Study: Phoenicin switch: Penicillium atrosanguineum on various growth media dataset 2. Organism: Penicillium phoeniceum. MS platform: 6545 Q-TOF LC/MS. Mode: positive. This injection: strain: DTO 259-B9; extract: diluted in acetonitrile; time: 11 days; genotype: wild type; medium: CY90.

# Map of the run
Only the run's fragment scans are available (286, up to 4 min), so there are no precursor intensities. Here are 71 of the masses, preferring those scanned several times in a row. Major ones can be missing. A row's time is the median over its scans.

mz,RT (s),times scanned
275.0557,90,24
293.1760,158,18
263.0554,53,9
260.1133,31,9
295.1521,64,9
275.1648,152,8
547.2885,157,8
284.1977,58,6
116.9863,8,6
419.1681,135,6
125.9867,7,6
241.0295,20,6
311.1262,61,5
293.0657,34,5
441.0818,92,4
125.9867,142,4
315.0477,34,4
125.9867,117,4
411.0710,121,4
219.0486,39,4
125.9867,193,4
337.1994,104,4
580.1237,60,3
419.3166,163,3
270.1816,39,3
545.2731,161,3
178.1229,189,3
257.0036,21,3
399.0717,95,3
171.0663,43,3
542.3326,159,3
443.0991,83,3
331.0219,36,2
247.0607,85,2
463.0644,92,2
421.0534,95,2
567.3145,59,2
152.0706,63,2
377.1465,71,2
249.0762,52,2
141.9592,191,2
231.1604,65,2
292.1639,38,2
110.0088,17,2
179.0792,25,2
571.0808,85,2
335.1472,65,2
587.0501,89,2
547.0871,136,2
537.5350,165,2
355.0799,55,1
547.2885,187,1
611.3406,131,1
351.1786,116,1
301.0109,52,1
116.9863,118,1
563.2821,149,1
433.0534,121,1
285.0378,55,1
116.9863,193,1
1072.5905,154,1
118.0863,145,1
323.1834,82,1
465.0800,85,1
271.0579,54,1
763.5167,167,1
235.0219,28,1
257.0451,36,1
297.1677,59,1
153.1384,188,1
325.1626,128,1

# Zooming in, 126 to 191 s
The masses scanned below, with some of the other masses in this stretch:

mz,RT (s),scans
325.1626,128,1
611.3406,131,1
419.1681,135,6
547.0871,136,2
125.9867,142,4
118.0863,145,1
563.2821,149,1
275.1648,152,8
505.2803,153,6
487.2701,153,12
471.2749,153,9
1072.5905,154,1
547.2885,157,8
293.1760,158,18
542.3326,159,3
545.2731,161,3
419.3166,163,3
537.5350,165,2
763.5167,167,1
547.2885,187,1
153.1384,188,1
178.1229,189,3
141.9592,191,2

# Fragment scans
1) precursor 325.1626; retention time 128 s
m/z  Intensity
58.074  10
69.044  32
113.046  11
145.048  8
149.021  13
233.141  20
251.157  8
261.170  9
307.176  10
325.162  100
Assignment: Small ions: 69.044 C3H5N2+.

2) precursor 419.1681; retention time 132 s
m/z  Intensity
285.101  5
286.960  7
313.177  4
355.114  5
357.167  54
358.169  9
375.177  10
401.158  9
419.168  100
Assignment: C20H28NaO8+; most likely C20H28O8 as [M+Na]+. No structure assigned. (p = 0.89).
Candidates for C20H28O8 [M+Na]+, with the chance of each:
C=C1C2=CC(=O)C(C)(CC3OC(O)(C(C)CC)C(C)(C(=O)O)C3C(O)C1O)O2, p=0.10
other, p=0.90
Peak assignments:
m/z 419.168 precursor
m/z 401.158 C20H26NaO7+ (H2O lost)
m/z 375.177 C19H28NaO6+ (CO2 lost)
m/z 357.167 C19H26NaO5+ (CH2O3 lost)
m/z 313.177 C18H26NaO3+

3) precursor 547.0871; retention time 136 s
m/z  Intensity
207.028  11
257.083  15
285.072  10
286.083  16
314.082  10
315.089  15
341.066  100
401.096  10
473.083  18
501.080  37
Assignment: C28H19O12+; most likely C28H18O12 as [M+H]+. No structure assigned. (p = 0.93).
Peak assignments:
m/z 501.080 C27H17O10+ (CH2O2 lost)
m/z 473.083 C26H17O9+ (C2H2O3 lost)
m/z 341.066 C18H13O7+
m/z 207.028 C10H7O5+

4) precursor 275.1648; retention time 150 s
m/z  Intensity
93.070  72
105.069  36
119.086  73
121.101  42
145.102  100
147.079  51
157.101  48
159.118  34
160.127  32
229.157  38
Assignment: Ion formula C17H23O3+; adduct and structure open. (p = 1.00).
Peak assignments:
m/z 229.157 C16H21O+ (CH2O2 lost)
m/z 159.118 C12H15+
m/z 157.101 C12H13+
m/z 147.079 C10H11O+
m/z 145.102 C11H13+
m/z 121.101 C9H13+
m/z 119.086 C9H11+
m/z 105.069 C8H9+
m/z 93.070 C7H9+

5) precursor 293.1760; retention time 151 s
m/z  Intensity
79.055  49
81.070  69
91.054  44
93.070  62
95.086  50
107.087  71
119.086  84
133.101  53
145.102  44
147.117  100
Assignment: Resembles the [M+H]+ spectrum of 3-HYDROXY-4-(SUCCIN-2-YL)-CARYOLANE delta-LACTONE (CC12CCC3C(CC3(C)C)C3(C1)OC(=O)CC(C(=O)O)C3CC2, m/z 321.2060); the precursor differs by -C2H4. Ion C17H25O4+, neutral C17H24O4. Treat the relationship as a lead only.
Peak assignments:
m/z 147.117 C11H15+
m/z 145.102 C11H13+
m/z 133.101 C10H13+
m/z 119.086 C9H11+
m/z 107.087 C8H11+
m/z 95.086 C7H11+
m/z 93.070 C7H9+
m/z 91.054 C7H7+
m/z 81.070 C6H9+
m/z 79.055 C6H7+

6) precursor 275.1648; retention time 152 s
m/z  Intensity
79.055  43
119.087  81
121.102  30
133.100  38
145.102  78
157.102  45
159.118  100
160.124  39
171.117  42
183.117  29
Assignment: Ion formula C17H23O3+; adduct and structure open. (p = 1.00).
Peak assignments:
m/z 183.117 C14H15+ (C3H8O3 lost)
m/z 171.117 C13H15+
m/z 159.118 C12H15+
m/z 157.102 C12H13+
m/z 145.102 C11H13+
m/z 133.100 C10H13+
m/z 121.102 C9H13+
m/z 119.087 C9H11+
m/z 79.055 C6H7+

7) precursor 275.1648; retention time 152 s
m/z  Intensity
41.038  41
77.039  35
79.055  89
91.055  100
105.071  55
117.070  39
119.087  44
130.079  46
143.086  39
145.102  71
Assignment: C17H23O3+; most likely C17H22O3 as [M+H]+. No structure assigned. (p = 0.84).
Peak assignments:
m/z 145.102 C11H13+
m/z 143.086 C11H11+
m/z 119.087 C9H11+
m/z 117.070 C9H9+
m/z 105.071 C8H9+
m/z 91.055 C7H7+
m/z 79.055 C6H7+
m/z 77.039 C6H5+
m/z 41.038 C3H5+

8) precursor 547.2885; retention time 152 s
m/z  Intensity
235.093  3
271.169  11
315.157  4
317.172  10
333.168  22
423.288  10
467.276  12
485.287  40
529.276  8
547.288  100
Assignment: [M+Na]+ of C28H44O9; a weak lead is CC=C(C)CC(C=C(C)C(O)C(C)C=C(C)C(O)C(C)C=CC(O)CC=CC(O)C(O)C(=O)O)C(=O)O or something close to it. (p = 0.53).
Candidates for C28H44O9 [M+Na]+, with the chance of each:
CC=C(C)CC(C=C(C)C(O)C(C)C=C(C)C(O)C(C)C=CC(O)CC=CC(O)C(O)C(=O)O)C(=O)O, p=0.35
other, p=0.65
Peak assignments:
m/z 547.288 precursor
m/z 529.276 C28H42NaO8+ (H2O lost)
m/z 485.287 C27H42NaO6+ (CH2O3 lost)
m/z 467.276 C27H40NaO5+ (CH4O4 lost)
m/z 423.288 C26H40NaO3+

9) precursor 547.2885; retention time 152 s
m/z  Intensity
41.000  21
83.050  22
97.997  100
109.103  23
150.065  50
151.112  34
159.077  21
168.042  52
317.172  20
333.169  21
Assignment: C28H44NaO9+; most likely C28H44O9 as [M+Na]+. No structure assigned. This scan alone may not settle the call. (p = 0.90).
Candidates for C28H44O9 [M+Na]+, with the chance of each:
CC=C(C)CC(C=C(C)C(O)C(C)C=C(C)C(O)C(C)C=CC(O)CC=CC(O)C(O)C(=O)O)C(=O)O, p=0.32
other, p=0.68
Peak assignments:
m/z 159.077 C9H12NaO+
m/z 151.112 C10H15O+
m/z 83.050 C5H7O+
m/z 41.000 H2NaO+

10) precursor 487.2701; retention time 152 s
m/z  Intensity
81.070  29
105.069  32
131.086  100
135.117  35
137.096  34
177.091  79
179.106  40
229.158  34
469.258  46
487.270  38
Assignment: Ion formula probably C28H39O7+. (p = 0.58).
Candidates for C28H38O7 [M+H]+, with the chance of each:
Bongkrek acid, COC(CC=CC=CCCC=CCC(C)C=CC(=CC(=O)O)CC(=O)O)C(C)=CC=C(C)C(=O)O, p=0.10
Withalongolide A, CC1=C(CO)C(=O)OC(C(C)C2CCC3C4CC5OC56C(O)C=CC(=O)C6(CO)C4CCC23C)C1, p=0.03
other, p=0.87
Peak assignments:
m/z 487.270 precursor
m/z 469.258 C28H37O6+ (H2O lost)
m/z 229.158 C16H21O+
m/z 179.106 C11H15O2+
m/z 177.091 C11H13O2+
m/z 137.096 C9H13O+
m/z 135.117 C10H15+
m/z 131.086 C10H11+
m/z 105.069 C8H9+
m/z 81.070 C6H9+

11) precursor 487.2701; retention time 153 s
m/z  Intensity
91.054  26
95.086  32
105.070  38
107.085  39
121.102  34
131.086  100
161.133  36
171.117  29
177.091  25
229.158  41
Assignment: C28H39O7+; most likely C28H38O7 as [M+H]+. No structure assigned. (p = 0.75).
Candidates for C28H38O7 [M+H]+, with the chance of each:
Bongkrek acid, COC(CC=CC=CCCC=CCC(C)C=CC(=CC(=O)O)CC(=O)O)C(C)=CC=C(C)C(=O)O, p=0.39
other, p=0.61
Peak assignments:
m/z 229.158 C16H21O+
m/z 177.091 C11H13O2+
m/z 171.117 C13H15+
m/z 161.133 C12H17+
m/z 131.086 C10H11+
m/z 121.102 C9H13+
m/z 107.085 C8H11+
m/z 105.070 C8H9+
m/z 95.086 C7H11+
m/z 91.054 C7H7+

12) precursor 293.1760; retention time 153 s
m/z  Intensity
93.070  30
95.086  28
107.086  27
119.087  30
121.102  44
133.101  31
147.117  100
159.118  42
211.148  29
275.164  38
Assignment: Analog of 3-HYDROXY-4-(SUCCIN-2-YL)-CARYOLANE delta-LACTONE (CC12CCC3C(CC3(C)C)C3(C1)OC(=O)CC(C(=O)O)C3CC2); mass difference -28.0313, -C2H4. So [M+H]+ of C17H24O4. Treat the relationship as a lead only.
Peak assignments:
m/z 159.118 C12H15+
m/z 147.117 C11H15+
m/z 133.101 C10H13+
m/z 121.102 C9H13+
m/z 119.087 C9H11+
m/z 107.086 C8H11+
m/z 95.086 C7H11+
m/z 93.070 C7H9+

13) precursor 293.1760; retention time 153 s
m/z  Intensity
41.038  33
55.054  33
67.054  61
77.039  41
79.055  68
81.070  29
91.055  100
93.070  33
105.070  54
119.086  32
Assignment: Level 3: related to the [M+H]+ ion of 3-methylidene-4-[(E)-3-methyl-4-(4-methyl-5-oxooxolan-2-yl)but-2-enyl]oxolan-2-one, C=C1C(=O)OCC1CC=C(C)CC1CC(C)C(=O)O1, with +C2H4 (+28.0313 Da). Formula C17H24O4, [M+H]+. Treat the relationship as a lead only.
Peak assignments:
m/z 119.086 C9H11+
m/z 105.070 C8H9+
m/z 93.070 C7H9+
m/z 91.055 C7H7+
m/z 81.070 C6H9+
m/z 79.055 C6H7+
m/z 77.039 C6H5+
m/z 67.054 C5H7+
m/z 55.054 C4H7+
m/z 41.038 C3H5+

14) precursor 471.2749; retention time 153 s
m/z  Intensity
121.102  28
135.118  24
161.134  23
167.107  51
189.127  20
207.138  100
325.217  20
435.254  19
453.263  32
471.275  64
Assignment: Ion formula C28H39O6+; adduct and structure open. (p = 0.92).
Peak assignments:
m/z 471.275 precursor
m/z 453.263 C28H37O5+ (H2O lost)
m/z 435.254 C28H35O4+ (2 H2O lost)
m/z 325.217 C22H29O2+
m/z 207.138 C13H19O2+
m/z 189.127 C13H17O+
m/z 167.107 C10H15O2+
m/z 135.118 C10H15+
m/z 121.102 C9H13+

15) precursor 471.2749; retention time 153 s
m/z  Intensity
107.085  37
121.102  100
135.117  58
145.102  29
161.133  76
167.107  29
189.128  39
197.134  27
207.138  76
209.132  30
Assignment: Ion formula probably C28H39O6+. (p = 0.63).
Peak assignments:
m/z 209.132 C16H17+
m/z 207.138 C13H19O2+
m/z 197.134 C15H17+
m/z 189.128 C13H17O+
m/z 167.107 C10H15O2+
m/z 161.133 C12H17+
m/z 145.102 C11H13+
m/z 135.117 C10H15+
m/z 121.102 C9H13+
m/z 107.085 C8H11+

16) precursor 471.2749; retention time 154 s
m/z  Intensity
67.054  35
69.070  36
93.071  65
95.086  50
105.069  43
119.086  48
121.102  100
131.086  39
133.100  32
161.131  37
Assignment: Ion formula probably C28H39O6+. This scan alone may not settle the call. (p = 0.90).
Peak assignments:
m/z 161.131 C12H17+
m/z 133.100 C10H13+
m/z 131.086 C10H11+
m/z 121.102 C9H13+
m/z 119.086 C9H11+
m/z 105.069 C8H9+
m/z 95.086 C7H11+
m/z 93.071 C7H9+
m/z 69.070 C5H9+
m/z 67.054 C5H7+

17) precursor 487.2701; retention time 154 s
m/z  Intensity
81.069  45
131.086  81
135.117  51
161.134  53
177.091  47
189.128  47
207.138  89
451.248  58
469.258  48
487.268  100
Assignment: Ion formula probably C28H39O7+. This scan alone may not settle the call. (p = 0.80).
Peak assignments:
m/z 487.268 precursor
m/z 469.258 C28H37O6+ (H2O lost)
m/z 451.248 C28H35O5+ (2 H2O lost)
m/z 207.138 C13H19O2+
m/z 189.128 C13H17O+
m/z 177.091 C11H13O2+
m/z 135.117 C10H15+
m/z 131.086 C10H11+
m/z 81.069 C6H9+

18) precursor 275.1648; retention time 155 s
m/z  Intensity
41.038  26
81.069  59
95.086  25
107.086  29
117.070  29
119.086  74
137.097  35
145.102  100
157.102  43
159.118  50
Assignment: Ion formula probably C17H23O3+. (p = 0.83).
Peak assignments:
m/z 159.118 C12H15+
m/z 157.102 C12H13+
m/z 145.102 C11H13+
m/z 137.097 C9H13O+
m/z 119.086 C9H11+
m/z 117.070 C9H9+
m/z 107.086 C8H11+
m/z 95.086 C7H11+
m/z 81.069 C6H9+
m/z 41.038 C3H5+

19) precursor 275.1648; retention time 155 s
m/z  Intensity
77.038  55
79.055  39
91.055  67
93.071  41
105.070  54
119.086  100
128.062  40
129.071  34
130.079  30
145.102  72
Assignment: Ion formula C17H23O3+; adduct and structure open. (p = 0.97).
Peak assignments:
m/z 145.102 C11H13+
m/z 129.071 C10H9+
m/z 119.086 C9H11+
m/z 105.070 C8H9+
m/z 93.071 C7H9+
m/z 91.055 C7H7+
m/z 79.055 C6H7+
m/z 77.038 C6H5+

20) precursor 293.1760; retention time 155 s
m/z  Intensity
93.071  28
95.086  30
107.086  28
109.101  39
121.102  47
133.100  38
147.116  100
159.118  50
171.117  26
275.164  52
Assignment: Ion formula C17H25O4+; adduct and structure open. (p = 1.00).
Peak assignments:
m/z 275.164 C17H23O3+ (H2O lost)
m/z 171.117 C13H15+
m/z 159.118 C12H15+
m/z 147.116 C11H15+
m/z 133.100 C10H13+
m/z 121.102 C9H13+
m/z 109.101 C8H13+
m/z 107.086 C8H11+
m/z 95.086 C7H11+
m/z 93.071 C7H9+

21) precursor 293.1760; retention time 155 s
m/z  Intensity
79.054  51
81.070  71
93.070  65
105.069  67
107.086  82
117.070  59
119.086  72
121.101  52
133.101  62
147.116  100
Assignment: Level 3: related to the [M+H]+ ion of 3-HYDROXY-4-(SUCCIN-2-YL)-CARYOLANE delta-LACTONE, CC12CCC3C(CC3(C)C)C3(C1)OC(=O)CC(C(=O)O)C3CC2, with -C2H4 (-28.0313 Da). So [M+H]+ of C17H24O4. The link is tentative.
Peak assignments:
m/z 147.116 C11H15+
m/z 133.101 C10H13+
m/z 121.101 C9H13+
m/z 119.086 C9H11+
m/z 117.070 C9H9+
m/z 107.086 C8H11+
m/z 105.069 C8H9+
m/z 93.070 C7H9+
m/z 81.070 C6H9+
m/z 79.054 C6H7+

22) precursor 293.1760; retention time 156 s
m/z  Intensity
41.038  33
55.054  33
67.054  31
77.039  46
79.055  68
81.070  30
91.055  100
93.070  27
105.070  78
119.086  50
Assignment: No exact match. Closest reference: 3-methylidene-4-[(E)-3-methyl-4-(4-methyl-5-oxooxolan-2-yl)but-2-enyl]oxolan-2-one, C=C1C(=O)OCC1CC=C(C)CC1CC(C)C(=O)O1 ([M+H]+ 265.1434), shifted by +28.0313 (+C2H4). Ion C17H25O4+, neutral C17H24O4. The formula is firmer than the structure.
Peak assignments:
m/z 119.086 C9H11+
m/z 105.070 C8H9+
m/z 93.070 C7H9+
m/z 91.055 C7H7+
m/z 81.070 C6H9+
m/z 79.055 C6H7+
m/z 77.039 C6H5+
m/z 67.054 C5H7+
m/z 55.054 C4H7+
m/z 41.038 C3H5+

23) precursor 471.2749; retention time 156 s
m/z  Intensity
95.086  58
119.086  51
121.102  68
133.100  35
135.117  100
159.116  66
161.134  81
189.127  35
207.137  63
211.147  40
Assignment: Ion formula probably C28H39O6+. (p = 0.83).
Peak assignments:
m/z 211.147 C16H19+
m/z 207.137 C13H19O2+
m/z 189.127 C13H17O+
m/z 159.116 C12H15+
m/z 135.117 C10H15+
m/z 133.100 C10H13+
m/z 121.102 C9H13+
m/z 119.086 C9H11+
m/z 95.086 C7H11+

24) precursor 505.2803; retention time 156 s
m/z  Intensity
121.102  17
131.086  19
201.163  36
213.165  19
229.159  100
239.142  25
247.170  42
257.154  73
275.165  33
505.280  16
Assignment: Ion formula probably C28H41O8+. This ion alone may not settle the call. (p = 0.77).
Peak assignments:
m/z 505.280 precursor
m/z 275.165 C17H23O3+
m/z 257.154 C17H21O2+
m/z 247.170 C16H23O2+
m/z 239.142 C17H19O+
m/z 229.159 C16H21O+
m/z 213.165 C16H21+
m/z 201.163 C15H21+
m/z 131.086 C10H11+
m/z 121.102 C9H13+

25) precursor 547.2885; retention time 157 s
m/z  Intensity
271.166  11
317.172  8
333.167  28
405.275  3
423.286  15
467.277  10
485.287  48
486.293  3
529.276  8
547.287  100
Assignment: [M+Na]+ of C28H44O9; a weak lead is CC=C(C)CC(C=C(C)C(O)C(C)C=C(C)C(O)C(C)C=CC(O)CC=CC(O)C(O)C(=O)O)C(=O)O or something close to it. (p = 0.53).
Candidates for C28H44O9 [M+Na]+, with the chance of each:
CC=C(C)CC(C=C(C)C(O)C(C)C=C(C)C(O)C(C)C=CC(O)CC=CC(O)C(O)C(=O)O)C(=O)O, p=0.35
other, p=0.65
Peak assignments:
m/z 547.287 precursor
m/z 529.276 C28H42NaO8+ (H2O lost)
m/z 485.287 C27H42NaO6+ (CH2O3 lost)
m/z 467.277 C27H40NaO5+ (CH4O4 lost)
m/z 423.286 C26H40NaO3+
m/z 405.275 C26H38NaO2+

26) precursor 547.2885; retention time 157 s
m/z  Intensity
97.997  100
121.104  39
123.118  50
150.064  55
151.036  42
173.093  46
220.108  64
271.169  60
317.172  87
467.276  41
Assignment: C28H44NaO9+; most likely C28H44O9 as [M+Na]+. No structure assigned. This scan alone may not settle the call. (p = 0.90).
Candidates for C28H44O9 [M+Na]+, with the chance of each:
CC=C(C)CC(C=C(C)C(O)C(C)C=C(C)C(O)C(C)C=CC(O)CC=CC(O)C(O)C(=O)O)C(=O)O, p=0.32
other, p=0.68
Peak assignments:
m/z 467.276 C27H40NaO5+ (CH4O4 lost)
m/z 173.093 C10H14NaO+
m/z 151.036 C6H8NaO3+
m/z 123.118 C9H15+

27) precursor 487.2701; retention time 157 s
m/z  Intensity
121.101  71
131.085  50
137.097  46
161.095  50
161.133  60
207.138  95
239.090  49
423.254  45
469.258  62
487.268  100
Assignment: Ion formula probably C28H39O7+. (p = 0.83).
Candidates for C28H38O7 [M+H]+, with the chance of each:
Bongkrek acid, COC(CC=CC=CCCC=CCC(C)C=CC(=CC(=O)O)CC(=O)O)C(C)=CC=C(C)C(=O)O, p=0.05
Withalongolide A, CC1=C(CO)C(=O)OC(C(C)C2CCC3C4CC5OC56C(O)C=CC(=O)C6(CO)C4CCC23C)C1, p=0.04
CC1C(=O)OC2(CC(C)(O)C3C(CC4C5CC6OC67C(O)C=CC(=O)C7(C)C5CCC43C)O2)C1C, p=0.03
other, p=0.88
Peak assignments:
m/z 487.268 precursor
m/z 469.258 C28H37O6+ (H2O lost)
m/z 423.254 C27H35O4+ (CH2O2 + H2O lost)
m/z 239.090 C12H15O5+
m/z 207.138 C13H19O2+
m/z 161.133 C12H17+
m/z 161.095 C11H13O+
m/z 137.097 C9H13O+
m/z 131.085 C10H11+
m/z 121.101 C9H13+

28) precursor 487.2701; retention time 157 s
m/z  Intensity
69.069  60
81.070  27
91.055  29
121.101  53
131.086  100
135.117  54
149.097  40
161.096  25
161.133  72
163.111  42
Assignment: Ion formula probably C28H39O7+. (p = 0.61).
Candidates for C28H38O7 [M+H]+, with the chance of each:
Bongkrek acid, COC(CC=CC=CCCC=CCC(C)C=CC(=CC(=O)O)CC(=O)O)C(C)=CC=C(C)C(=O)O, p=0.35
Alpha-Dihydrogedunol, CC(=O)OC1CC2C(C)(C)C(O)CCC2(C)C2CCC3(C)C(c4ccoc4)OC(=O)C4OC43C12C, p=0.03
other, p=0.62
Peak assignments:
m/z 163.111 C11H15O+
m/z 161.133 C12H17+
m/z 161.096 C11H13O+
m/z 149.097 C10H13O+
m/z 135.117 C10H15+
m/z 131.086 C10H11+
m/z 121.101 C9H13+
m/z 91.055 C7H7+
m/z 81.070 C6H9+
m/z 69.069 C5H9+

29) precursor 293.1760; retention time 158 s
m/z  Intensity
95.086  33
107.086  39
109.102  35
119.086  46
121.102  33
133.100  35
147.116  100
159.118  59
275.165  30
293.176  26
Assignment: Ion formula C17H25O4+; adduct and structure open. (p = 0.99).
Peak assignments:
m/z 293.176 precursor
m/z 275.165 C17H23O3+ (H2O lost)
m/z 159.118 C12H15+
m/z 147.116 C11H15+
m/z 133.100 C10H13+
m/z 121.102 C9H13+
m/z 119.086 C9H11+
m/z 109.102 C8H13+
m/z 107.086 C8H11+
m/z 95.086 C7H11+

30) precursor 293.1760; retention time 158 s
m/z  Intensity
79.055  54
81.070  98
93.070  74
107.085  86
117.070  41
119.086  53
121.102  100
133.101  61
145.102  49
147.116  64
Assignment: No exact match. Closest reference: 7-hydroxy-1,4a-dimethyl-9-oxo-7-propan-2-yl-2,3,4,4b,5,6,10,10a-octahydrophenanthrene-1-carboxylic acid, CC(C)C1(O)C=C2C(=O)CC3C(C)(C(=O)O)CCCC3(C)C2CC1 ([M+H]+ 335.2217), shifted by -42.0470 (-C3H6). Ion C17H25O4+, neutral C17H24O4. The link is tentative.
Peak assignments:
m/z 147.116 C11H15+
m/z 145.102 C11H13+
m/z 133.101 C10H13+
m/z 121.102 C9H13+
m/z 119.086 C9H11+
m/z 117.070 C9H9+
m/z 107.085 C8H11+
m/z 93.070 C7H9+
m/z 81.070 C6H9+
m/z 79.055 C6H7+

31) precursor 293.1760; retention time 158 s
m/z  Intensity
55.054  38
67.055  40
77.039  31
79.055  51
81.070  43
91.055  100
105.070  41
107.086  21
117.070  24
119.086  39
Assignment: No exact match. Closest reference: 3-methylidene-4-[(E)-3-methyl-4-(4-methyl-5-oxooxolan-2-yl)but-2-enyl]oxolan-2-one, C=C1C(=O)OCC1CC=C(C)CC1CC(C)C(=O)O1 ([M+H]+ 265.1434), shifted by +28.0313 (+C2H4). Ion C17H25O4+, neutral C17H24O4. The link is tentative.
Peak assignments:
m/z 119.086 C9H11+
m/z 117.070 C9H9+
m/z 107.086 C8H11+
m/z 105.070 C8H9+
m/z 91.055 C7H7+
m/z 81.070 C6H9+
m/z 79.055 C6H7+
m/z 77.039 C6H5+
m/z 67.055 C5H7+
m/z 55.054 C4H7+

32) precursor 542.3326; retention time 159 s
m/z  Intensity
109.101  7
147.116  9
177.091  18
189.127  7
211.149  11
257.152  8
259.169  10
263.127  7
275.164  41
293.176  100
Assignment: Appears at about the same time as scan 8, and the two masses fit one molecule, C28H44O9, as [M+Na]+ there and [M+NH4]+ here. That would make the ion C28H48NO9+.
Peak assignments:
m/z 293.176 C17H25O4+
m/z 275.164 C17H23O3+
m/z 263.127 C15H19O4+
m/z 259.169 C17H23O2+
m/z 257.152 C17H21O2+
m/z 211.149 C16H19+
m/z 189.127 C13H17O+
m/z 177.091 C11H13O2+
m/z 147.116 C11H15+
m/z 109.101 C8H13+

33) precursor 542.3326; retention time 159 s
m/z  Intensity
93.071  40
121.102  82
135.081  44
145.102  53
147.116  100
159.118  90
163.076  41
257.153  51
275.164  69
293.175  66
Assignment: Comes out with scan 8, and together they fit one molecule, C28H44O9, as [M+Na]+ there and [M+NH4]+ here. That would make the ion C28H48NO9+.
Candidates for C28H44O9 [M+NH4]+, with the chance of each:
CC=C(C)CC(C=C(C)C(O)C(C)C=C(C)C(O)C(C)C=CC(O)CC=CC(O)C(O)C(=O)O)C(=O)O, p=0.13
other, p=0.87
Peak assignments:
m/z 293.175 C17H25O4+
m/z 275.164 C17H23O3+
m/z 257.153 C17H21O2+
m/z 163.076 C10H11O2+
m/z 159.118 C12H15+
m/z 147.116 C11H15+
m/z 145.102 C11H13+
m/z 135.081 C9H11O+
m/z 121.102 C9H13+
m/z 93.071 C7H9+

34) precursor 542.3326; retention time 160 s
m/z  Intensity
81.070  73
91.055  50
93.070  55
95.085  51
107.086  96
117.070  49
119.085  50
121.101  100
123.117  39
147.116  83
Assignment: Elutes with scan 8, and together they fit one molecule, C28H44O9, as [M+Na]+ there and [M+NH4]+ here. That would make the ion C28H48NO9+.
Peak assignments:
m/z 147.116 C11H15+
m/z 123.117 C9H15+
m/z 121.101 C9H13+
m/z 119.085 C9H11+
m/z 117.070 C9H9+
m/z 107.086 C8H11+
m/z 95.085 C7H11+
m/z 93.070 C7H9+
m/z 91.055 C7H7+
m/z 81.070 C6H9+

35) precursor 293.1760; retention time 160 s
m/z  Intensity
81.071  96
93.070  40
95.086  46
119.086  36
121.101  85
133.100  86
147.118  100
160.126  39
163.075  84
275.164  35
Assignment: Ion formula C17H25O4+; adduct and structure open. (p = 0.99).
Peak assignments:
m/z 275.164 C17H23O3+ (H2O lost)
m/z 163.075 C10H11O2+
m/z 147.118 C11H15+
m/z 133.100 C10H13+
m/z 121.101 C9H13+
m/z 119.086 C9H11+
m/z 95.086 C7H11+
m/z 93.070 C7H9+
m/z 81.071 C6H9+

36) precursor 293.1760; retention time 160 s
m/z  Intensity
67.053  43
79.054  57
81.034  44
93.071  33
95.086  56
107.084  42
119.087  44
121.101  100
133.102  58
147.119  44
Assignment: Ion formula probably C17H25O4+. (p = 0.81).
Peak assignments:
m/z 133.102 C10H13+
m/z 121.101 C9H13+
m/z 107.084 C8H11+
m/z 95.086 C7H11+
m/z 93.071 C7H9+
m/z 81.034 C5H5O+
m/z 79.054 C6H7+
m/z 67.053 C5H7+

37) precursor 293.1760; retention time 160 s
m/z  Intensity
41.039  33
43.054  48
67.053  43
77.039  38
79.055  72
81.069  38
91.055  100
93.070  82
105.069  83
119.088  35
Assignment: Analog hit: Tricyclodecanedimethanol diacrylate | C=CC(=O)OCC1CC2CC1C1CCC(COC(=O)C=C)C21 | [M+H]+ | delta -12.0000 | -C. That gives C17H24O4 ([M+H]+). The formula is firmer than the structure.
Peak assignments:
m/z 105.069 C8H9+
m/z 93.070 C7H9+
m/z 91.055 C7H7+
m/z 81.069 C6H9+
m/z 79.055 C6H7+
m/z 77.039 C6H5+
m/z 67.053 C5H7+
m/z 43.054 C3H7+
m/z 41.039 C3H5+

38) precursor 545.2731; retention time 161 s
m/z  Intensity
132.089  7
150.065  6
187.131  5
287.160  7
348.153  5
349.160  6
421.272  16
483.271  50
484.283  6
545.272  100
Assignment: Ranked ion formulas (unconfirmed): C31H37N4O5+, score 0.09.

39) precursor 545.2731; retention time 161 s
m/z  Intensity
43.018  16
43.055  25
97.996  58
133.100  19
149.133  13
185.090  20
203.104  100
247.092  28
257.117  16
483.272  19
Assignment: Small ions: 43.055 C3H7+, 43.018 C2H3O+.

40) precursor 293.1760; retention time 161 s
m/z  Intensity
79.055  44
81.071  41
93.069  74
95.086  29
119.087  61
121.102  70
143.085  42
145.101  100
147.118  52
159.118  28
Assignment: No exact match. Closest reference: 3-HYDROXY-4-(SUCCIN-2-YL)-CARYOLANE delta-LACTONE, CC12CCC3C(CC3(C)C)C3(C1)OC(=O)CC(C(=O)O)C3CC2 ([M+H]+ 321.2060), shifted by -28.0313 (-C2H4). Ion C17H25O4+, neutral C17H24O4. The link is tentative.
Peak assignments:
m/z 159.118 C12H15+
m/z 147.118 C11H15+
m/z 145.101 C11H13+
m/z 143.085 C11H11+
m/z 121.102 C9H13+
m/z 119.087 C9H11+
m/z 95.086 C7H11+
m/z 93.069 C7H9+
m/z 81.071 C6H9+
m/z 79.055 C6H7+

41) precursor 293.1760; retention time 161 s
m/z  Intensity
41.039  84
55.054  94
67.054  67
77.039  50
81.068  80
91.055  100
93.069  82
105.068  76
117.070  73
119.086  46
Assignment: Ion formula probably C17H25O4+. (p = 0.59).
Peak assignments:
m/z 119.086 C9H11+
m/z 117.070 C9H9+
m/z 105.068 C8H9+
m/z 93.069 C7H9+
m/z 91.055 C7H7+
m/z 81.068 C6H9+
m/z 77.039 C6H5+
m/z 67.054 C5H7+
m/z 55.054 C4H7+
m/z 41.039 C3H5+

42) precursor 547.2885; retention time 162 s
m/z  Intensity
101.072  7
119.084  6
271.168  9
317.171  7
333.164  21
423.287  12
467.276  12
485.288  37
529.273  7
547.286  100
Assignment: [M+Na]+ of C28H44O9; a weak lead is CC=C(C)CC(C=C(C)C(O)C(C)C=C(C)C(O)C(C)C=CC(O)CC=CC(O)C(O)C(=O)O)C(=O)O or something close to it. (p = 0.52).
Candidates for C28H44O9 [M+Na]+, with the chance of each:
CC=C(C)CC(C=C(C)C(O)C(C)C=C(C)C(O)C(C)C=CC(O)CC=CC(O)C(O)C(=O)O)C(=O)O, p=0.34
other, p=0.66
Peak assignments:
m/z 547.286 precursor
m/z 529.273 C28H42NaO8+ (H2O lost)
m/z 485.288 C27H42NaO6+ (CH2O3 lost)
m/z 467.276 C27H40NaO5+ (CH4O4 lost)
m/z 423.287 C26H40NaO3+
m/z 333.164 C17H26NaO5+

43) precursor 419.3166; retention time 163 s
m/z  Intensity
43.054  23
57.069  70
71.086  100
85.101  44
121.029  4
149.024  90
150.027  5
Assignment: Likely Diisononyl phthalate, CC(C)CCCCCCOC(=O)c1ccccc1C(=O)OCCCCCCC(C)C or a close isomer (C26H42O4, [M+H]+). (p = 0.70). Likely class: Benzene and substituted derivatives. This scan alone may not settle the call.
Peak assignments:
m/z 149.024 C8H5O3+
m/z 85.101 C6H13+
m/z 71.086 C5H11+
m/z 57.069 C4H9+
m/z 43.054 C3H7+

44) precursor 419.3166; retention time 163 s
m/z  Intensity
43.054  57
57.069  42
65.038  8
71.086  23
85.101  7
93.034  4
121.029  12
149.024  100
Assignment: [M+H]+ of C26H42O4; a weak lead is Diisononyl phthalate, CC(C)CCCCCCOC(=O)c1ccccc1C(=O)OCCCCCCC(C)C or something close to it. (p = 0.58).
Peak assignments:
m/z 149.024 C8H5O3+
m/z 121.029 C7H5O2+
m/z 93.034 C6H5O+
m/z 85.101 C6H13+
m/z 71.086 C5H11+
m/z 65.038 C5H5+
m/z 57.069 C4H9+
m/z 43.054 C3H7+

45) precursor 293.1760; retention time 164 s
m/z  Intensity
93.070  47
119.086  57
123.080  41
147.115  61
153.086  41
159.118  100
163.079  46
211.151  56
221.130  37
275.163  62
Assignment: Ion formula probably C17H25O4+. (p = 0.63).
Candidates for C17H24O4 [M+H]+, with the chance of each:
Trichodermin, CC(=O)OC1CC2OC3C=C(C)CCC3(C)C1(C)C21CO1, p=0.14
other, p=0.86
Peak assignments:
m/z 275.163 C17H23O3+ (H2O lost)
m/z 221.130 C17H17+
m/z 159.118 C12H15+
m/z 147.115 C11H15+
m/z 123.080 C8H11O+
m/z 119.086 C9H11+
m/z 93.070 C7H9+

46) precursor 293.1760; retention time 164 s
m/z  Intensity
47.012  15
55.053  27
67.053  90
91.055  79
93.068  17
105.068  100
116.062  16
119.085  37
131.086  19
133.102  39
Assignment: Ion formula probably C17H25O4+. (p = 0.70).
Peak assignments:
m/z 133.102 C10H13+
m/z 131.086 C10H11+
m/z 119.085 C9H11+
m/z 105.068 C8H9+
m/z 91.055 C7H7+
m/z 67.053 C5H7+
m/z 55.053 C4H7+
m/z 47.012 CH3O2+

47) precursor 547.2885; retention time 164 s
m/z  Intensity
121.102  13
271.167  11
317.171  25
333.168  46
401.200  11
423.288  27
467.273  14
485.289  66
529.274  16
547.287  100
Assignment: [M+Na]+ of C28H44O9; a weak lead is CC=C(C)CC(C=C(C)C(O)C(C)C=C(C)C(O)C(C)C=CC(O)CC=CC(O)C(O)C(=O)O)C(=O)O or something close to it. (p = 0.51).
Candidates for C28H44O9 [M+Na]+, with the chance of each:
CC=C(C)CC(C=C(C)C(O)C(C)C=C(C)C(O)C(C)C=CC(O)CC=CC(O)C(O)C(=O)O)C(=O)O, p=0.34
other, p=0.66
Peak assignments:
m/z 547.287 precursor
m/z 529.274 C28H42NaO8+ (H2O lost)
m/z 485.289 C27H42NaO6+ (CH2O3 lost)
m/z 467.273 C27H40NaO5+ (CH4O4 lost)
m/z 423.288 C26H40NaO3+
m/z 121.102 C9H13+

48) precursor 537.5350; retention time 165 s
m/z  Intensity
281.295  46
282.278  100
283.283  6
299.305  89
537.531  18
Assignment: [M+H]+ of C34H68N2O2; a weak lead is N-[2-(hexadecanoylamino)ethyl]hexadecanamide, CCCCCCCCCCCCCCCC(=O)NCCNC(=O)CCCCCCCCCCCCCCC or something close to it. (p = 0.67).
Peak assignments:
m/z 537.531 precursor
m/z 299.305 C18H39N2O+
m/z 282.278 C18H36NO+
m/z 281.295 C18H37N2+

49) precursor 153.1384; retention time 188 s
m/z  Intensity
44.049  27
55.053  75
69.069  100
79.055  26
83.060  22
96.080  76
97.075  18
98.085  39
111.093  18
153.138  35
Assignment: Level 3: C9H16N2 | [M+H]+ | 1,8-Diazabicyclo[5.4.0]undec-7-ene or isomer | C1CCC2=NCCCN2CC1.
Peak assignments:
m/z 153.138 precursor
m/z 111.093 C6H11N2+ (C3H6 lost)
m/z 97.075 C5H9N2+ (C4H8 lost)
m/z 96.080 C6H10N+ (C3H7N lost)
m/z 83.060 C4H7N2+ (C5H10 lost)
m/z 79.055 C6H7+ (C3H10N2 lost)
m/z 69.069 C5H9+ (C4H8N2 lost)
m/z 55.053 C4H7+ (C5H10N2 lost)
m/z 44.049 C2H6N+

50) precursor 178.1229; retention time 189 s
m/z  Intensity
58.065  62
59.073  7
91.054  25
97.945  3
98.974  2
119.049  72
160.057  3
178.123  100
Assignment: Ion formula C11H16NO+; adduct and structure open. (p = 1.00).
Candidates for C11H16NO [M]+, with the chance of each:
(3-formylphenyl)methyl-trimethylazanium, C[N+](C)(C)Cc1cccc(C=O)c1, p=0.34
(2-formylphenyl)methyl-trimethylazanium, C[N+](C)(C)Cc1ccccc1C=O, p=0.27
trimethyl(phenacyl)azanium, C[N+](C)(C)CC(=O)c1ccccc1, p=0.16
(4-formylphenyl)methyl-trimethylazanium, C[N+](C)(C)Cc1ccc(C=O)cc1, p=0.04
other, p=0.19
Peak assignments:
m/z 178.123 precursor
m/z 119.049 C8H7O+ (C3H9N lost)
m/z 91.054 C7H7+ (C4H9NO lost)
m/z 58.065 C3H8N+

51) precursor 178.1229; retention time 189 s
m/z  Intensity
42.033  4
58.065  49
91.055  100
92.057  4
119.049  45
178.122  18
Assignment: C11H16NO+; most likely C11H15NO as [M+H]+. No structure assigned. (p = 0.94).
Candidates for C11H16NO [M]+, with the chance of each:
[(E)-2-(4-hydroxyphenyl)ethenyl]-trimethylazanium, C[N+](C)(C)C=Cc1ccc(O)cc1, p=0.08
trimethyl(phenacyl)azanium, C[N+](C)(C)CC(=O)c1ccccc1, p=0.04
other, p=0.88
Peak assignments:
m/z 178.122 precursor
m/z 119.049 C8H7O+ (C3H9N lost)
m/z 91.055 C7H7+ (C4H9NO lost)
m/z 58.065 C3H8N+

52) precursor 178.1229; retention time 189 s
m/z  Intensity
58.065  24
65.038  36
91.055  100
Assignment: Ion formula C11H16NO+; adduct and structure open. (p = 0.98).
Candidates, with the chance of each:
acetyl-benzyl-dimethylazanium, CC(=O)[N+](C)(C)Cc1ccccc1 as [M]+, p=0.28
N-benzyl-N-ethylacetamide, CCN(Cc1ccccc1)C(C)=O as [M+H]+, p=0.09
4-benzylmorpholine, c1ccc(CN2CCOCC2)cc1 as [M+H]+, p=0.08
other, p=0.55
Peak assignments:
m/z 91.055 C7H7+ (C4H9NO lost)
m/z 65.038 C5H5+
m/z 58.065 C3H8N+

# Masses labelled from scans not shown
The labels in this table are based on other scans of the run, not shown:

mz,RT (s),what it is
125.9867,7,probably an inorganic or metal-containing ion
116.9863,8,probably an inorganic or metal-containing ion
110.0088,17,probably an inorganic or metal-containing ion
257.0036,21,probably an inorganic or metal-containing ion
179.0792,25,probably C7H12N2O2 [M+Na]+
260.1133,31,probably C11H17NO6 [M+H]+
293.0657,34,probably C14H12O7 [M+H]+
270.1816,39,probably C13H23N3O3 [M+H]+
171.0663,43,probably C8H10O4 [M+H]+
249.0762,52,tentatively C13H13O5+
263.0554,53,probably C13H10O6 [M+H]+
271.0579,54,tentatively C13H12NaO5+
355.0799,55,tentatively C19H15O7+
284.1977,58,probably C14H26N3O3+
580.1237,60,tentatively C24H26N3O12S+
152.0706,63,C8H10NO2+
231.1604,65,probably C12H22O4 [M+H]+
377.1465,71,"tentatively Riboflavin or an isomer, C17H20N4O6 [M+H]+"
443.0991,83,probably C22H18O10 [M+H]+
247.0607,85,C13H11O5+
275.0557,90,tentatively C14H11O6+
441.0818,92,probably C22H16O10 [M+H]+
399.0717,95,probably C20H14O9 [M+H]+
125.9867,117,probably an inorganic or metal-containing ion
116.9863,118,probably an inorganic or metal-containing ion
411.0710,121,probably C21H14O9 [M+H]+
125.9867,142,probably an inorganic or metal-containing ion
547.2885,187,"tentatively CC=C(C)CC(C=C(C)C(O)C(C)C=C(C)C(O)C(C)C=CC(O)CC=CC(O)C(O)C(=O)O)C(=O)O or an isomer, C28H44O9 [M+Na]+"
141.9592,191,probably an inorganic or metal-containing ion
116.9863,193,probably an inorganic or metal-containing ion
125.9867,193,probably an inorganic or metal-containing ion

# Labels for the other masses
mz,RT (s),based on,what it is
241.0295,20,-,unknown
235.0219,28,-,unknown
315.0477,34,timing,probably [M+Na]+ of the molecule that gives 293.0657 (C14H12O7)
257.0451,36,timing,probably [M+H-2H2O]+ of the molecule that gives 293.0657 (C14H12O7)
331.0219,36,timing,probably [M+K]+ of the molecule that gives 293.0657 (C14H12O7)
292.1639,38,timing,probably [M+Na]+ of the molecule that gives 270.1816 (C13H23N3O3)
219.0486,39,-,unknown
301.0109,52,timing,probably [M+K]+ of the molecule that gives 263.0554 (C13H10O6)
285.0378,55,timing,probably [M+Na]+ of the molecule that gives 263.0554 (C13H10O6)
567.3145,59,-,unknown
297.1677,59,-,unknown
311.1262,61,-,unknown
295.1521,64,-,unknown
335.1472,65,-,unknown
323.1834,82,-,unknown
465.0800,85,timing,probably [M+Na]+ of the molecule that gives 443.0991 (C22H18O10)
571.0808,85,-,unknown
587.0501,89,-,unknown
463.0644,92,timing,probably [M+Na]+ of the molecule that gives 441.0818 (C22H16O10)
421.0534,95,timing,probably [M+Na]+ of the molecule that gives 399.0717 (C20H14O9)
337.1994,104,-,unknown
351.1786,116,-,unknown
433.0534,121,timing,probably [M+Na]+ of the molecule that gives 411.0710 (C21H14O9)
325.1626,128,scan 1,unknown
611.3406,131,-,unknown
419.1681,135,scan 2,probably C20H28O8 [M+Na]+
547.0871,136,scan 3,probably C28H18O12 [M+H]+
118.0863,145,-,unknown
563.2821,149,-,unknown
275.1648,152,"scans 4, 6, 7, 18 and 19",probably C17H22O3 [M+H]+
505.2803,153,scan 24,tentatively C28H41O8+
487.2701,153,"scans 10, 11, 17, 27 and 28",probably C28H38O7 [M+H]+
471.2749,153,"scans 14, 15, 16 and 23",C28H39O6+
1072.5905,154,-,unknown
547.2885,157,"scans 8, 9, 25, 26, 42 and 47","tentatively CC=C(C)CC(C=C(C)C(O)C(C)C=C(C)C(O)C(C)C=CC(O)CC=CC(O)C(O)C(=O)O)C(=O)O or an isomer, C28H44O9 [M+Na]+"
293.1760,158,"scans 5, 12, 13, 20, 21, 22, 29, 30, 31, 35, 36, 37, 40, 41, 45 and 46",probably C17H24O4 [M+H]+
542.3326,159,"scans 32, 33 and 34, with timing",probably [M+NH4]+ of the molecule that gives 547.2885 (C28H44O9)
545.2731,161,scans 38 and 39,unknown
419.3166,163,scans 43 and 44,"likely Diisononyl phthalate or an isomer, C26H42O4 [M+H]+, usually a lab contaminant"
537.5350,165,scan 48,"tentatively N-[2-(hexadecanoylamino)ethyl]hexadecanamide or an isomer, C34H68N2O2 [M+H]+, usually a lab contaminant"
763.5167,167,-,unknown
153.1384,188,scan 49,"tentatively 1,8-Diazabicyclo[5.4.0]undec-7-ene or an isomer, C9H16N2 [M+H]+, usually a lab contaminant"
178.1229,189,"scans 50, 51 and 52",probably C11H15NO [M+H]+

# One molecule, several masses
- At 34 s, 4 masses probably come from one molecule, C14H12O7: 293.0657 [M+H]+, 315.0477 [M+Na]+, 331.0219 [M+K]+ and 257.0451 [M+H-2H2O]+.
- At 39 s, 2 masses probably come from one molecule, C13H23N3O3: 270.1816 [M+H]+ and 292.1639 [M+Na]+.
- At 53 s, 3 masses probably come from one molecule, C13H10O6: 263.0554 [M+H]+, 285.0378 [M+Na]+ and 301.0109 [M+K]+.
- At 83 s, 2 masses probably come from one molecule, C22H18O10: 443.0991 [M+H]+ and 465.0800 [M+Na]+.
- At 92 s, 2 masses probably come from one molecule, C22H16O10: 441.0818 [M+H]+ and 463.0644 [M+Na]+.
- At 95 s, 2 masses probably come from one molecule, C20H14O9: 399.0717 [M+H]+ and 421.0534 [M+Na]+.
- At 121 s, 2 masses probably come from one molecule, C21H14O9: 411.0710 [M+H]+ and 433.0534 [M+Na]+.
- At 157 s, 2 masses probably come from one molecule, tentatively CC=C(C)CC(C=C(C)C(O)C(C)C=C(C)C(O)C(C)C=CC(O)CC=CC(O)C(O)C(=O)O)C(=O)O or an isomer (C28H44O9): 547.2885 [M+Na]+ and 542.3326 [M+NH4]+.